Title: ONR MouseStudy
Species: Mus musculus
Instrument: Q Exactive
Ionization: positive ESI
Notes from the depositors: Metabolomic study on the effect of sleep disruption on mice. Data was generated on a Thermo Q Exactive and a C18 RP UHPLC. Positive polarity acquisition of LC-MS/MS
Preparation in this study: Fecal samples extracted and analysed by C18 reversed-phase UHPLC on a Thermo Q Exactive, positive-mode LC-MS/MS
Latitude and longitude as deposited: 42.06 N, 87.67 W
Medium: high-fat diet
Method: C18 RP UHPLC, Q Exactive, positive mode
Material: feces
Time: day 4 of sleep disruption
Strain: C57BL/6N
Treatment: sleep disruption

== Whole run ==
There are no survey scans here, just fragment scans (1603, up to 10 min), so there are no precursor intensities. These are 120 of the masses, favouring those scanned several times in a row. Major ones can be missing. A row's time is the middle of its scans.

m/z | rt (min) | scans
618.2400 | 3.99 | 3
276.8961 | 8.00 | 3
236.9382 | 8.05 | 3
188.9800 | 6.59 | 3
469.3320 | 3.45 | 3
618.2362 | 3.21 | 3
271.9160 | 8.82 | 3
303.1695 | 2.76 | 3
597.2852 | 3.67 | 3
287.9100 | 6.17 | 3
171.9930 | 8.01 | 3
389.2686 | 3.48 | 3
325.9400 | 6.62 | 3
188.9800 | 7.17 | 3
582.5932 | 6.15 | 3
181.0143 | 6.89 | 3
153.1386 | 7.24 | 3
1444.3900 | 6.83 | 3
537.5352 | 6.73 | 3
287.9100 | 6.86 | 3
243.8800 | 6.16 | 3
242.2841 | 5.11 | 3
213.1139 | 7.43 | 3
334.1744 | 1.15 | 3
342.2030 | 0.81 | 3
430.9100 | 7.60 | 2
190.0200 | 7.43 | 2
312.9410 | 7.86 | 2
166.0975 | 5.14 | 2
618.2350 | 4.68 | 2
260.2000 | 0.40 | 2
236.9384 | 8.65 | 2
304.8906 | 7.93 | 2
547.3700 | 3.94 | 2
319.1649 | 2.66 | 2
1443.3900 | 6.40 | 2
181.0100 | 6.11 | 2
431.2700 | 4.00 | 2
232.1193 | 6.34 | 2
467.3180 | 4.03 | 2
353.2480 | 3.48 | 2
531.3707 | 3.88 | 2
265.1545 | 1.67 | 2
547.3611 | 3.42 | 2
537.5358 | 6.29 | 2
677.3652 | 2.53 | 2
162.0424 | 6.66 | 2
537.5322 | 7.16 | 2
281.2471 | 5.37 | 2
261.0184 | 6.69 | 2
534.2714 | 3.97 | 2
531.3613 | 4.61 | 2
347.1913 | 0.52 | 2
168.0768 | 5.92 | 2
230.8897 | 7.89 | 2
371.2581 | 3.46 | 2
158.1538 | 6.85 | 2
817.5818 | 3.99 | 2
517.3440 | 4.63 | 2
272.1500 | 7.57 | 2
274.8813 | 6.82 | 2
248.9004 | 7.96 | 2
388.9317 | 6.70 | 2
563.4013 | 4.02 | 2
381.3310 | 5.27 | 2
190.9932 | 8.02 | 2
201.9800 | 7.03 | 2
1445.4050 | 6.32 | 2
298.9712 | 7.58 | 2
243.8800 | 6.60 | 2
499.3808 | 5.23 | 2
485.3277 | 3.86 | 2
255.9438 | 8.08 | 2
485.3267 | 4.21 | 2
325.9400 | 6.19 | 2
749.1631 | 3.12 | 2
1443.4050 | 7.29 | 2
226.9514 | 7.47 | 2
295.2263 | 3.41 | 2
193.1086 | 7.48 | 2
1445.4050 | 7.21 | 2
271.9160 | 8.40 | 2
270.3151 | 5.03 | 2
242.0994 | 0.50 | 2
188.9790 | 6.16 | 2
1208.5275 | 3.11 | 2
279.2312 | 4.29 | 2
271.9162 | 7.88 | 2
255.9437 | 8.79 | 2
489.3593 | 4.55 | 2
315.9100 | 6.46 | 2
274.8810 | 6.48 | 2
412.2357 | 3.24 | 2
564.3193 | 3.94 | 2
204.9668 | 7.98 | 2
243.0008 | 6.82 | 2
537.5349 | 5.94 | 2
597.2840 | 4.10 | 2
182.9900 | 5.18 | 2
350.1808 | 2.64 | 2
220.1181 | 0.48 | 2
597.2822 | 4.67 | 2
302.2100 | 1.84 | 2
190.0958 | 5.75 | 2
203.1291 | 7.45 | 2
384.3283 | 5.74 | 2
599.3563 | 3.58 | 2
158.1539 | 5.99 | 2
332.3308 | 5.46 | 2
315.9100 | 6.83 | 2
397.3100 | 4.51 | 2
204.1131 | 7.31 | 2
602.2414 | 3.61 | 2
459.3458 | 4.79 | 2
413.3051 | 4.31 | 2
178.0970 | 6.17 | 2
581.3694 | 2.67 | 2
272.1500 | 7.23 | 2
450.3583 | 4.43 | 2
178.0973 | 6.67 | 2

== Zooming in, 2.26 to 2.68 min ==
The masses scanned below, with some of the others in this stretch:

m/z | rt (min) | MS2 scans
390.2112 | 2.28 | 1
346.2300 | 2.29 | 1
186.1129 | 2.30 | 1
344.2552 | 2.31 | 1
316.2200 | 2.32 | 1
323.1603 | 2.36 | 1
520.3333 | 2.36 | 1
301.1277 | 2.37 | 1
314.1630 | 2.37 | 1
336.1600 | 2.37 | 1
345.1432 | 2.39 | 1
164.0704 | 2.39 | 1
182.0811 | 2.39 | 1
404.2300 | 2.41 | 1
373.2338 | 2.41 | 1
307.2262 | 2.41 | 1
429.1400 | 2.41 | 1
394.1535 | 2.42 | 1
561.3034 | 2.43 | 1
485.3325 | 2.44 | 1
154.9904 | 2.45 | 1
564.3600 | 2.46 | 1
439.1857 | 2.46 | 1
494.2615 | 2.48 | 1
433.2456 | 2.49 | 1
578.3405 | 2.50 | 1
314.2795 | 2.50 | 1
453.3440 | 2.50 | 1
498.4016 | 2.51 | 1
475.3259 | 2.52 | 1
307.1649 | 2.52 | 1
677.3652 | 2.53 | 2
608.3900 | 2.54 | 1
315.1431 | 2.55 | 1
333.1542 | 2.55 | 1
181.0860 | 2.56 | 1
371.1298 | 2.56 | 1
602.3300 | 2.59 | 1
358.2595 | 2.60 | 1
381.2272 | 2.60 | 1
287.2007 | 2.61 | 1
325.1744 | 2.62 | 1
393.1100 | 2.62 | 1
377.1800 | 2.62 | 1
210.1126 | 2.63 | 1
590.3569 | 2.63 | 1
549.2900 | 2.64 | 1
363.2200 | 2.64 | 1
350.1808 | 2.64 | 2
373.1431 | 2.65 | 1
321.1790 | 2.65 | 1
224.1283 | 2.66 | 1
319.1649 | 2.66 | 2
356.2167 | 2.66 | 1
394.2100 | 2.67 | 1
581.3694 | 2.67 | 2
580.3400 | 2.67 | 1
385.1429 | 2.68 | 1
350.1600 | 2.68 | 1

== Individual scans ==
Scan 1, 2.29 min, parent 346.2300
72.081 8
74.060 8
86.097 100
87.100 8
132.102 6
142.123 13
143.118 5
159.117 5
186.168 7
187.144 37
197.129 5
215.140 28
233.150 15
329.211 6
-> Small ions: 142.123 C8H16NO+, 86.097 C5H12N+, 74.060 C3H8NO+, 72.081 C4H10N+. Often a marker: 86.097 (leucine or isoleucine immonium); isomers are possible.

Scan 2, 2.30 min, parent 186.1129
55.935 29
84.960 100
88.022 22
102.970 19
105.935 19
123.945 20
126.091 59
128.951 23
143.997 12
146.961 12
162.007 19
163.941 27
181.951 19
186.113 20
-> Likely formula C9H15NO3 ([M+H]+, ion C9H16NO3+). Some main peaks are unassigned, so the spectrum may be mixed.

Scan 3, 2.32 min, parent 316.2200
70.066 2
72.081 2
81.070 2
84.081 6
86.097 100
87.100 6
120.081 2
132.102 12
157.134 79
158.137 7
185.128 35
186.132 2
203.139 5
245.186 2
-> Likely formula C15H29N3O4 ([M+H]+, ion C15H30N3O4+). Estimated probability 0.76.
Peak assignments: 84.081 C5H10N+; 86.097 C5H12N+; 132.102 C6H14NO2+ loss of C9H16N2O2; 157.134 C8H17N2O+ loss of C7H13NO3; 185.128 C9H17N2O2+ loss of C6H13NO2; 203.139 C9H19N2O3+ loss of C6H11NO

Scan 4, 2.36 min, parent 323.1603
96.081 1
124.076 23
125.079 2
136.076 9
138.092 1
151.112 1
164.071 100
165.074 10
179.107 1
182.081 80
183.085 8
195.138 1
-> Best ion formula, uncertain: C16H23N2O5+. Estimated probability 0.51.
Peak assignments: 124.076 C7H10NO+ loss of C9H13NO4; 136.076 C8H10NO+ loss of C8H13NO4; 164.071 C9H10NO2+ loss of C7H13NO3; 182.081 C9H12NO3+ loss of C7H11NO2

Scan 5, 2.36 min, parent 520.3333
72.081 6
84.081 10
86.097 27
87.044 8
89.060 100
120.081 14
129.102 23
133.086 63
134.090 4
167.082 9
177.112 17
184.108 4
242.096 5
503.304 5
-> The ion is C22H50NO12+. Estimated probability 0.98. Class: Organooxygen compounds.
Peak assignments: 87.044 C4H7O2+; 89.060 C4H9O2+; 133.086 C6H13O3+; 177.112 C8H17O4+; 503.304 C22H47O12+ loss of NH3

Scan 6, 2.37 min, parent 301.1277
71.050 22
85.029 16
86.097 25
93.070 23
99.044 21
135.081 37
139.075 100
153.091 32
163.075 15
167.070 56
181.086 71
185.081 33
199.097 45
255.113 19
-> Mass differences fit C6H10O5 to 139.075. Small ions: 93.070 C7H9+, 86.097 C5H12N+, 85.029 C4H5O2+, 71.050 C4H7O+. Often a marker: 86.097 (leucine or isoleucine immonium); isomers are possible.

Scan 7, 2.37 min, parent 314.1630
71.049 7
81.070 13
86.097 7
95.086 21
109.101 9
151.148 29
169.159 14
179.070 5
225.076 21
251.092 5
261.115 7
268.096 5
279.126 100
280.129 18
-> Mass differences fit H2O + NH3 to 279.126. Small ions: 151.148 C11H19+, 109.101 C8H13+, 95.086 C7H11+, 86.097 C5H12N+, 81.070 C6H9+.

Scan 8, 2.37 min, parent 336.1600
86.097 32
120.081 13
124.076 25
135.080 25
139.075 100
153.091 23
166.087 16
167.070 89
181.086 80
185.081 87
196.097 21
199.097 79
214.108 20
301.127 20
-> Small ions: 166.087 C9H12NO2+, 120.081 C8H10N+, 86.097 C5H12N+. Often a marker: 86.097 (leucine or isoleucine immonium); isomers are possible.

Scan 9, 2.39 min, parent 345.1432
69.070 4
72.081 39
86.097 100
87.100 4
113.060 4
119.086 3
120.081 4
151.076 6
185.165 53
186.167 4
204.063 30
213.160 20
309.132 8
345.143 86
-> Best ion formula, uncertain: C18H21N2O5+. The call may need more than this one scan. Estimated probability 0.60.
Peak assignments: 72.081 C4H10N+; 86.097 C5H12N+; 151.076 C9H11O2+ loss of C9H10N2O3; 345.143 precursor
Structure candidates for C18H20N2O5 [M+H]+, most likely first: 0.46 Tyr-Tyr, NC(Cc1ccc(O)cc1)C(=O)NC(Cc1ccc(O)cc1)C(=O)O; 0.54 not listed

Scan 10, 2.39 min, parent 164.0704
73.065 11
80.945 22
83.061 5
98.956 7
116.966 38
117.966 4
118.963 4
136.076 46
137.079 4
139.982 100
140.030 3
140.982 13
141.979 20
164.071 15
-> Best ion formula, uncertain: C9H10NO2+. A better scan would help confirm this. Some main peaks are unassigned, so the spectrum may be mixed.

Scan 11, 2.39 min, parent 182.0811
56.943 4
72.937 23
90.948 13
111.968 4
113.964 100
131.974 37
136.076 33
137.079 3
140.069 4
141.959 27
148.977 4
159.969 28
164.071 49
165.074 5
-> Best ion formula, uncertain: C9H12NO3+. Some main peaks are unassigned, so the spectrum may be mixed.

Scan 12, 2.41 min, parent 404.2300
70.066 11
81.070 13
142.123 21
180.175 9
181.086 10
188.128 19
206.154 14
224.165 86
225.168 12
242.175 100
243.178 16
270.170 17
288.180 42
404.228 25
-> Likely formula C19H33NO8 ([M+H]+, ion C19H34NO8+). Estimated probability 0.83.
Peak assignments: 70.066 C4H8N+; 81.070 C6H9+; 142.123 C8H16NO+; 180.175 C12H22N+; 181.086 C10H13O3+; 188.128 C9H18NO3+; 206.154 C13H20NO+ loss of C6H14O7; 224.165 C13H22NO2+ loss of C6H12O6; 242.175 C13H24NO3+ loss of C6H10O5; 270.170 C14H24NO4+ loss of C5H10O4; 288.180 C14H26NO5+ loss of C5H8O3; 404.228 precursor

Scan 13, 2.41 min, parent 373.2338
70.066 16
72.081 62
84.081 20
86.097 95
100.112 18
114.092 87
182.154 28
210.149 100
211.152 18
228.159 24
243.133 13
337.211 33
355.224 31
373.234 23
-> Best ion formula, uncertain: C18H33N2O6+. Estimated probability 0.76.
Peak assignments: 70.066 C4H8N+; 72.081 C4H10N+; 84.081 C5H10N+; 86.097 C5H12N+; 100.112 C6H14N+; 114.092 C6H12NO+; 182.154 C11H20NO+ loss of C7H13NO5; 210.149 C12H20NO2+ loss of C6H13NO4; 228.159 C12H22NO3+ loss of C6H11NO3; 243.133 C11H19N2O4+ loss of C7H14O2; 337.211 C18H29N2O4+ loss of 2 H2O; 355.224 C18H31N2O5+ loss of H2O; 373.234 precursor

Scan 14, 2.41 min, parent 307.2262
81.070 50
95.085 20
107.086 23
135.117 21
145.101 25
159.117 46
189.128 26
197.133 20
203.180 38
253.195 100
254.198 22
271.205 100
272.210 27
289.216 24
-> Mass differences fit H2O to 289.216, 2 H2O to 271.205, 3 H2O to 253.195. Small ions: 159.117 C12H15+, 145.101 C11H13+, 135.117 C10H15+, 107.086 C8H11+, 95.085 C7H11+, 81.070 C6H9+.

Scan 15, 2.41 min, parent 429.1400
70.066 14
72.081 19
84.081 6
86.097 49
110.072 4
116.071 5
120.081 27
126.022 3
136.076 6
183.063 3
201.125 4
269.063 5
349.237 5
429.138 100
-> Small ions: 120.081 C8H10N+, 116.071 C5H10NO2+, 86.097 C5H12N+, 84.081 C5H10N+, 72.081 C4H10N+, 70.066 C4H8N+. Often a marker: 120.081 (phenylalanine immonium), 86.097 (leucine or isoleucine immonium), 70.066 (proline immonium); isomers are possible. Ranked ion formulas (unconfirmed): C20H21N4O7+ 0.18.

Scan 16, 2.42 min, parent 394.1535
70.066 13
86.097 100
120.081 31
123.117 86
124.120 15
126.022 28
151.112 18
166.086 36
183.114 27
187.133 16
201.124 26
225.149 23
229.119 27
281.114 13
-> Small ions: 123.117 C9H15+, 120.081 C8H10N+, 86.097 C5H12N+, 70.066 C4H8N+. Often a marker: 120.081 (phenylalanine immonium), 86.097 (leucine or isoleucine immonium); isomers are possible.

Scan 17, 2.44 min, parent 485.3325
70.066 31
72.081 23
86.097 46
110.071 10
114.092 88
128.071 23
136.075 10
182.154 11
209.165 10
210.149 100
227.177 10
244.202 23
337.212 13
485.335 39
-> Best ion formula, uncertain: C24H45N4O6+. The call may need more than this one scan. Estimated probability 0.66.
Peak assignments: 70.066 C4H8N+; 72.081 C4H10N+; 86.097 C5H12N+; 110.071 C5H8N3+; 114.092 C6H12NO+; 128.071 C6H10NO2+; 136.075 C8H10NO+; 182.154 C11H20NO+; 209.165 C12H21N2O+; 210.149 C12H20NO2+; 227.177 C12H23N2O2+; 244.202 C12H26N3O2+; 337.212 C18H29N2O4+ loss of C6H16N2O2; 485.335 precursor

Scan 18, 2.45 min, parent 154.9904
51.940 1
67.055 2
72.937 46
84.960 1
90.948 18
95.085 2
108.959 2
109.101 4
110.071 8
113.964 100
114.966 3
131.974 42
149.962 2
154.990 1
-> Likely inorganic or metal-containing ion. Estimated probability 0.80.

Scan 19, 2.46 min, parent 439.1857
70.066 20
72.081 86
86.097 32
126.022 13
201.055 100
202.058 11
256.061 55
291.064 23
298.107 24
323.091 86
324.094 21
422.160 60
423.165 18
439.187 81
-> Likely formula C24H26N2O6 ([M+H]+, ion C24H27N2O6+). Estimated probability 0.86.
Peak assignments: 70.066 C4H8N+; 72.081 C4H10N+; 86.097 C5H12N+; 201.055 C12H9O3+; 256.061 C14H10NO4+ loss of C10H17NO2; 291.064 C18H11O4+ loss of C6H16N2O2; 298.107 C17H16NO4+ loss of C7H11NO2; 323.091 C19H15O5+ loss of C5H12N2O; 422.160 C24H24NO6+ loss of NH3; 439.187 precursor

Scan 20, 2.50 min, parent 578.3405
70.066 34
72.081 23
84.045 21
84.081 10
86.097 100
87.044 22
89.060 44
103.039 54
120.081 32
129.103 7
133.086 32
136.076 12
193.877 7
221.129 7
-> Small ions: 136.076 C8H10NO+, 120.081 C8H10N+, 103.039 C4H7O3+, 89.060 C4H9O2+, 87.044 C4H7O2+, 86.097 C5H12N+, 84.081 C5H10N+, 84.045 C4H6NO+, 72.081 C4H10N+, 70.066 C4H8N+. Often a marker: 120.081 (phenylalanine immonium), 89.060 (polyethylene glycol unit), 86.097 (leucine or isoleucine immonium); isomers are possible.

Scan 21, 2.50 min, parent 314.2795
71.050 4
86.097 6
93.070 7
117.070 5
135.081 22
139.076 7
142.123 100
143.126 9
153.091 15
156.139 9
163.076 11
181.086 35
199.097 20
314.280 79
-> Small ions: 156.139 C9H18NO+, 93.070 C7H9+, 86.097 C5H12N+.

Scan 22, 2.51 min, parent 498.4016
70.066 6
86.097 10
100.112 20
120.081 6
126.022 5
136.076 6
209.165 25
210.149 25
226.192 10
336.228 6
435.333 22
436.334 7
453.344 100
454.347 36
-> Mass differences fit C2H7N to 453.344. Small ions: 120.081 C8H10N+, 100.112 C6H14N+, 86.097 C5H12N+, 70.066 C4H8N+.

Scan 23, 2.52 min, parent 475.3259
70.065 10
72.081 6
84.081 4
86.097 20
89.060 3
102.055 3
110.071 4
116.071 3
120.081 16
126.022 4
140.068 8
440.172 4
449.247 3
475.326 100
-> [M+Na]+ of C24H44N4O4; best candidate, uncertain: O=C1CCCCC(=O)NCCCCCCNC(=O)CCCCC(=O)NCCCCCCN1. Estimated probability 0.59. Class: Lactams. Another ion of the same compound would help confirm this.
Peak assignments: 70.065 C4H8N+; 72.081 C4H10N+; 84.081 C5H10N+; 86.097 C5H12N+; 102.055 C4H8NO2+; 110.071 C5H8N3+; 116.071 C5H10NO2+; 120.081 C8H10N+; 140.068 C5H11NNaO2+; 475.326 precursor

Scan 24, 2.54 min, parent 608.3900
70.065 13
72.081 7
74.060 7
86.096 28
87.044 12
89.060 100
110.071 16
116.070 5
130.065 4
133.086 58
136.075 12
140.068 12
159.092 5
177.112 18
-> Best ion formula, uncertain: C26H58NO14+. Estimated probability 0.78.
Peak assignments: 87.044 C4H7O2+; 89.060 C4H9O2+; 133.086 C6H13O3+; 177.112 C8H17O4+

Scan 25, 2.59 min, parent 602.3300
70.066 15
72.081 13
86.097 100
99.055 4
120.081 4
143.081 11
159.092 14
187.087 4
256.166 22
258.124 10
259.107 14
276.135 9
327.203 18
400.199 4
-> Likely formula C29H43N7O7 ([M+H]+, ion C29H44N7O7+). Estimated probability 0.82.
Peak assignments: 70.066 C4H8N+; 72.081 C4H10N+; 86.097 C5H12N+; 143.081 C6H11N2O2+; 159.092 C10H11N2+; 256.166 C12H22N3O3+; 258.124 C14H16N3O2+; 259.107 C14H15N2O3+; 276.135 C14H18N3O3+; 327.203 C15H27N4O4+; 400.199 C20H26N5O4+
Structure candidates for C29H43N7O7 [M+H]+, most likely first: 0.17 CC(C)CC(NC(=O)C(C)NC(=O)C(C)N)C(=O)NC(C)C(=O)NC(Cc1c[nH]c2ccccc12)C(=O)NC(C)C(=O)O (in silico); 0.83 not listed

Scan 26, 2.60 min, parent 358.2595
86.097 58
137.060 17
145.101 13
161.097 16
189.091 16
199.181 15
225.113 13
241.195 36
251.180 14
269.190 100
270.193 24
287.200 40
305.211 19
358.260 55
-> Small ions: 145.101 C11H13+, 86.097 C5H12N+. Often a marker: 86.097 (leucine or isoleucine immonium); isomers are possible. Ranked ion formulas (unconfirmed): C19H36NO5+ 0.24.

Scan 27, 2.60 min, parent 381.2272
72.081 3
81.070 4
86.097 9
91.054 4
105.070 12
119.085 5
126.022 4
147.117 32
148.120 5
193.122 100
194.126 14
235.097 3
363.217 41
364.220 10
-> Best ion formula, uncertain: C21H33O6+. Another ion of the same compound would help confirm this. Estimated probability 0.60.
Peak assignments: 105.070 C8H9+; 119.085 C9H11+; 147.117 C11H15+; 193.122 C12H17O2+ loss of C9H16O4; 363.217 C21H31O5+ loss of H2O

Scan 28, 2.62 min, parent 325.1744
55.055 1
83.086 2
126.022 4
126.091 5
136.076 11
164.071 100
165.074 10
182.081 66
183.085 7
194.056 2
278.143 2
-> Best ion formula, uncertain: C16H25N2O5+. The call may need more than this one scan. Estimated probability 0.64.
Peak assignments: 126.091 C7H12NO+ loss of C9H13NO4; 136.076 C8H10NO+ loss of C8H15NO4; 164.071 C9H10NO2+ loss of C7H15NO3; 182.081 C9H12NO3+ loss of C7H13NO2

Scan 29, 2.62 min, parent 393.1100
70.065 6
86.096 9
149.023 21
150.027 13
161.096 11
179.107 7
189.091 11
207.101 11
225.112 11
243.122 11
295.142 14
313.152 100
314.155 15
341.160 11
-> Small ions: 86.096 C5H12N+, 70.065 C4H8N+.

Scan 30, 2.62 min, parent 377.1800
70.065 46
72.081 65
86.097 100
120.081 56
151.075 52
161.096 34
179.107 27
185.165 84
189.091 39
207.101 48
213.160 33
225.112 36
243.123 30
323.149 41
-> Mass differences fit 3 H2O to 323.149. Small ions: 120.081 C8H10N+, 86.097 C5H12N+, 72.081 C4H10N+, 70.065 C4H8N+. Often a marker: 120.081 (phenylalanine immonium), 86.097 (leucine or isoleucine immonium), 70.065 (proline immonium); isomers are possible.

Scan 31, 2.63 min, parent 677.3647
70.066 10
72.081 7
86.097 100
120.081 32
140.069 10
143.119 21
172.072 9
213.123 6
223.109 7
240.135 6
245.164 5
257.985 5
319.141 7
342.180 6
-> Small ions: 143.119 C7H15N2O+, 120.081 C8H10N+, 86.097 C5H12N+, 72.081 C4H10N+, 70.066 C4H8N+. Often a marker: 120.081 (phenylalanine immonium), 86.097 (leucine or isoleucine immonium); isomers are possible.

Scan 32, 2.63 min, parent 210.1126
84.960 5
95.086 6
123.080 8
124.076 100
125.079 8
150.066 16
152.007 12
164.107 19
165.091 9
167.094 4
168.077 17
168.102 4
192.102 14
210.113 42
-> Likely formula C11H15NO3 ([M+H]+, ion C11H16NO3+). Estimated probability 0.75.
Peak assignments: 95.086 C7H11+ loss of C4H5NO3; 123.080 C8H11O+ loss of C3H5NO2; 124.076 C7H10NO+ loss of C4H6O2; 164.107 C10H14NO+ loss of CH2O2; 165.091 C10H13O2+ loss of CH3NO; 192.102 C11H14NO2+ loss of H2O; 210.113 precursor

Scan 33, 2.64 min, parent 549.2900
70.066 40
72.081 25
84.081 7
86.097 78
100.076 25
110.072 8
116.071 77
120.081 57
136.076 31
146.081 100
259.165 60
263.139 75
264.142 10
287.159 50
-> Likely formula C27H40N4O8 ([M+H]+, ion C27H41N4O8+). Estimated probability 0.72.
Peak assignments: 70.066 C4H8N+; 72.081 C4H10N+; 84.081 C5H10N+; 86.097 C5H12N+; 100.076 C5H10NO+; 110.072 C5H8N3+; 116.071 C5H10NO2+; 120.081 C8H10N+; 136.076 C8H10NO+; 146.081 C6H12NO3+; 259.165 C12H23N2O4+; 263.139 C14H19N2O3+; 287.159 C13H23N2O5+

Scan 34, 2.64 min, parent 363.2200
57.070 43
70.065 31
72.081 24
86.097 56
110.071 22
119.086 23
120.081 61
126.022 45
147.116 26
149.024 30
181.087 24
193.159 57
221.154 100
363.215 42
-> Small ions: 120.081 C8H10N+, 119.086 C9H11+, 86.097 C5H12N+, 72.081 C4H10N+, 70.065 C4H8N+, 57.070 C4H9+. Often a marker: 120.081 (phenylalanine immonium), 86.097 (leucine or isoleucine immonium), 70.065 (proline immonium); isomers are possible.

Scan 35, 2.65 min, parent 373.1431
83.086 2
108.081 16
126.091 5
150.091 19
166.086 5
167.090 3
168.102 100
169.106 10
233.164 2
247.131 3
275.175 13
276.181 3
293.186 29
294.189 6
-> Mass differences fit SO3 to 293.186. Small ions: 108.081 C7H10N+. Ranked ion formulas (unconfirmed): C16H25N2O6S+ 0.28.

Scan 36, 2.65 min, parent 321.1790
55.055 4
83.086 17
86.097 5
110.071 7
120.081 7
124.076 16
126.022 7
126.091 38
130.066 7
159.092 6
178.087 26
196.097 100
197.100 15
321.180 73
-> Small ions: 159.092 C10H11N2+, 120.081 C8H10N+, 110.071 C5H8N3+, 86.097 C5H12N+, 83.086 C6H11+.

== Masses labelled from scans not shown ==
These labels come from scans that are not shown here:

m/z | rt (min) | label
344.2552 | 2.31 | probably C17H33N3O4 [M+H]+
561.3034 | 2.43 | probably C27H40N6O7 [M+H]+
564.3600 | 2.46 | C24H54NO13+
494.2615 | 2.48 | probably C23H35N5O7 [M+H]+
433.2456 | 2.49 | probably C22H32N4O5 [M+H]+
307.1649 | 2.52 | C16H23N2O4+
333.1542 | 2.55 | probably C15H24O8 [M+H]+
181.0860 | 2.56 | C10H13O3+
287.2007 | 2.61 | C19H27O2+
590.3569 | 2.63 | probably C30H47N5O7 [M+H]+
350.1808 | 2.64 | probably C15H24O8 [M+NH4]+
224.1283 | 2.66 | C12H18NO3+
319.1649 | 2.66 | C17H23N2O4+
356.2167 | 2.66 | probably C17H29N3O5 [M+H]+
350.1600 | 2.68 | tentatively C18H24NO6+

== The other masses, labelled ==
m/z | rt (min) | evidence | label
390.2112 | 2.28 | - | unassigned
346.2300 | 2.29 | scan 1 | unassigned
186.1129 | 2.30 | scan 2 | probably C9H15NO3 [M+H]+ (the spectrum may be mixed)
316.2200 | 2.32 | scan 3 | probably C15H29N3O4 [M+H]+
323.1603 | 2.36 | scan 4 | tentatively C16H23N2O5+
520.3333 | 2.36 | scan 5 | C22H50NO12+
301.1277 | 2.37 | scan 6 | unassigned
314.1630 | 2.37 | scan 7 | unassigned
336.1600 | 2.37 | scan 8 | unassigned
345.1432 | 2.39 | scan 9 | tentatively C18H21N2O5+
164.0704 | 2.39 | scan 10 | tentatively C9H10NO2+ (the spectrum may be mixed)
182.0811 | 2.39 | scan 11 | tentatively C9H12NO3+ (the spectrum may be mixed)
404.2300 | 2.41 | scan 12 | probably C19H33NO8 [M+H]+
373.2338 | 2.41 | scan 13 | tentatively C18H33N2O6+
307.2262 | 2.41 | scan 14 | unassigned
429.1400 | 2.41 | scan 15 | unassigned
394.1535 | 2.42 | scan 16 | unassigned
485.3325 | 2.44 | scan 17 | tentatively C24H45N4O6+
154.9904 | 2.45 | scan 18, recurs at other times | probably an inorganic or metal-containing ion (perhaps background, or a peak's tail)
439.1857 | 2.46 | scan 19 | probably C24H26N2O6 [M+H]+
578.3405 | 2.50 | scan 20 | unassigned
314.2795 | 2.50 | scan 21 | unassigned
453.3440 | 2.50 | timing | probably [M+H]+ of the molecule that gives 475.3259 (tentatively O=C1CCCCC(=O)NCCCCCCNC(=O)CCCCC(=O)NCCCCCCN1), usually a lab contaminant
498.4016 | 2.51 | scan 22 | unassigned
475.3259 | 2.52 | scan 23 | tentatively O=C1CCCCC(=O)NCCCCCCNC(=O)CCCCC(=O)NCCCCCCN1, C24H44N4O4 [M+Na]+, usually a lab contaminant
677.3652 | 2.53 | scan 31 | unassigned
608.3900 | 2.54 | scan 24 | tentatively C26H58NO14+
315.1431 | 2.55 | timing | probably [M+H-H2O]+ of the molecule that gives 333.1542 (C15H24O8)
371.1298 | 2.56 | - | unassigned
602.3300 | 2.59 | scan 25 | probably C29H43N7O7 [M+H]+
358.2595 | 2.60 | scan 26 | unassigned
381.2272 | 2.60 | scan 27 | tentatively C21H33O6+
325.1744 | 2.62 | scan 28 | tentatively C16H25N2O5+
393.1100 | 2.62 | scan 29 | unassigned
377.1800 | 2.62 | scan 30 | unassigned
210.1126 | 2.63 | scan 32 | probably C11H15NO3 [M+H]+
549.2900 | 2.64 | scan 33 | probably C27H40N4O8 [M+H]+
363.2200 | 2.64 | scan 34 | unassigned
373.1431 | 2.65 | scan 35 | unassigned
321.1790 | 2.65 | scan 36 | unassigned
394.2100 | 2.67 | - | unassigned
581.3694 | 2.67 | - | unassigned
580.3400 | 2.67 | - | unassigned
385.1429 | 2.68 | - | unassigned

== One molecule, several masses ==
- At 2.52 min, 2 masses probably come from one molecule, tentatively O=C1CCCCC(=O)NCCCCCCNC(=O)CCCCC(=O)NCCCCCCN1 (C24H44N4O4), usually a lab contaminant: 475.3259 [M+Na]+ and 453.3440 [M+H]+.
- At 2.55 min, 2 masses probably come from one molecule, C15H24O8: 333.1542 [M+H]+ and 315.1431 [M+H-H2O]+.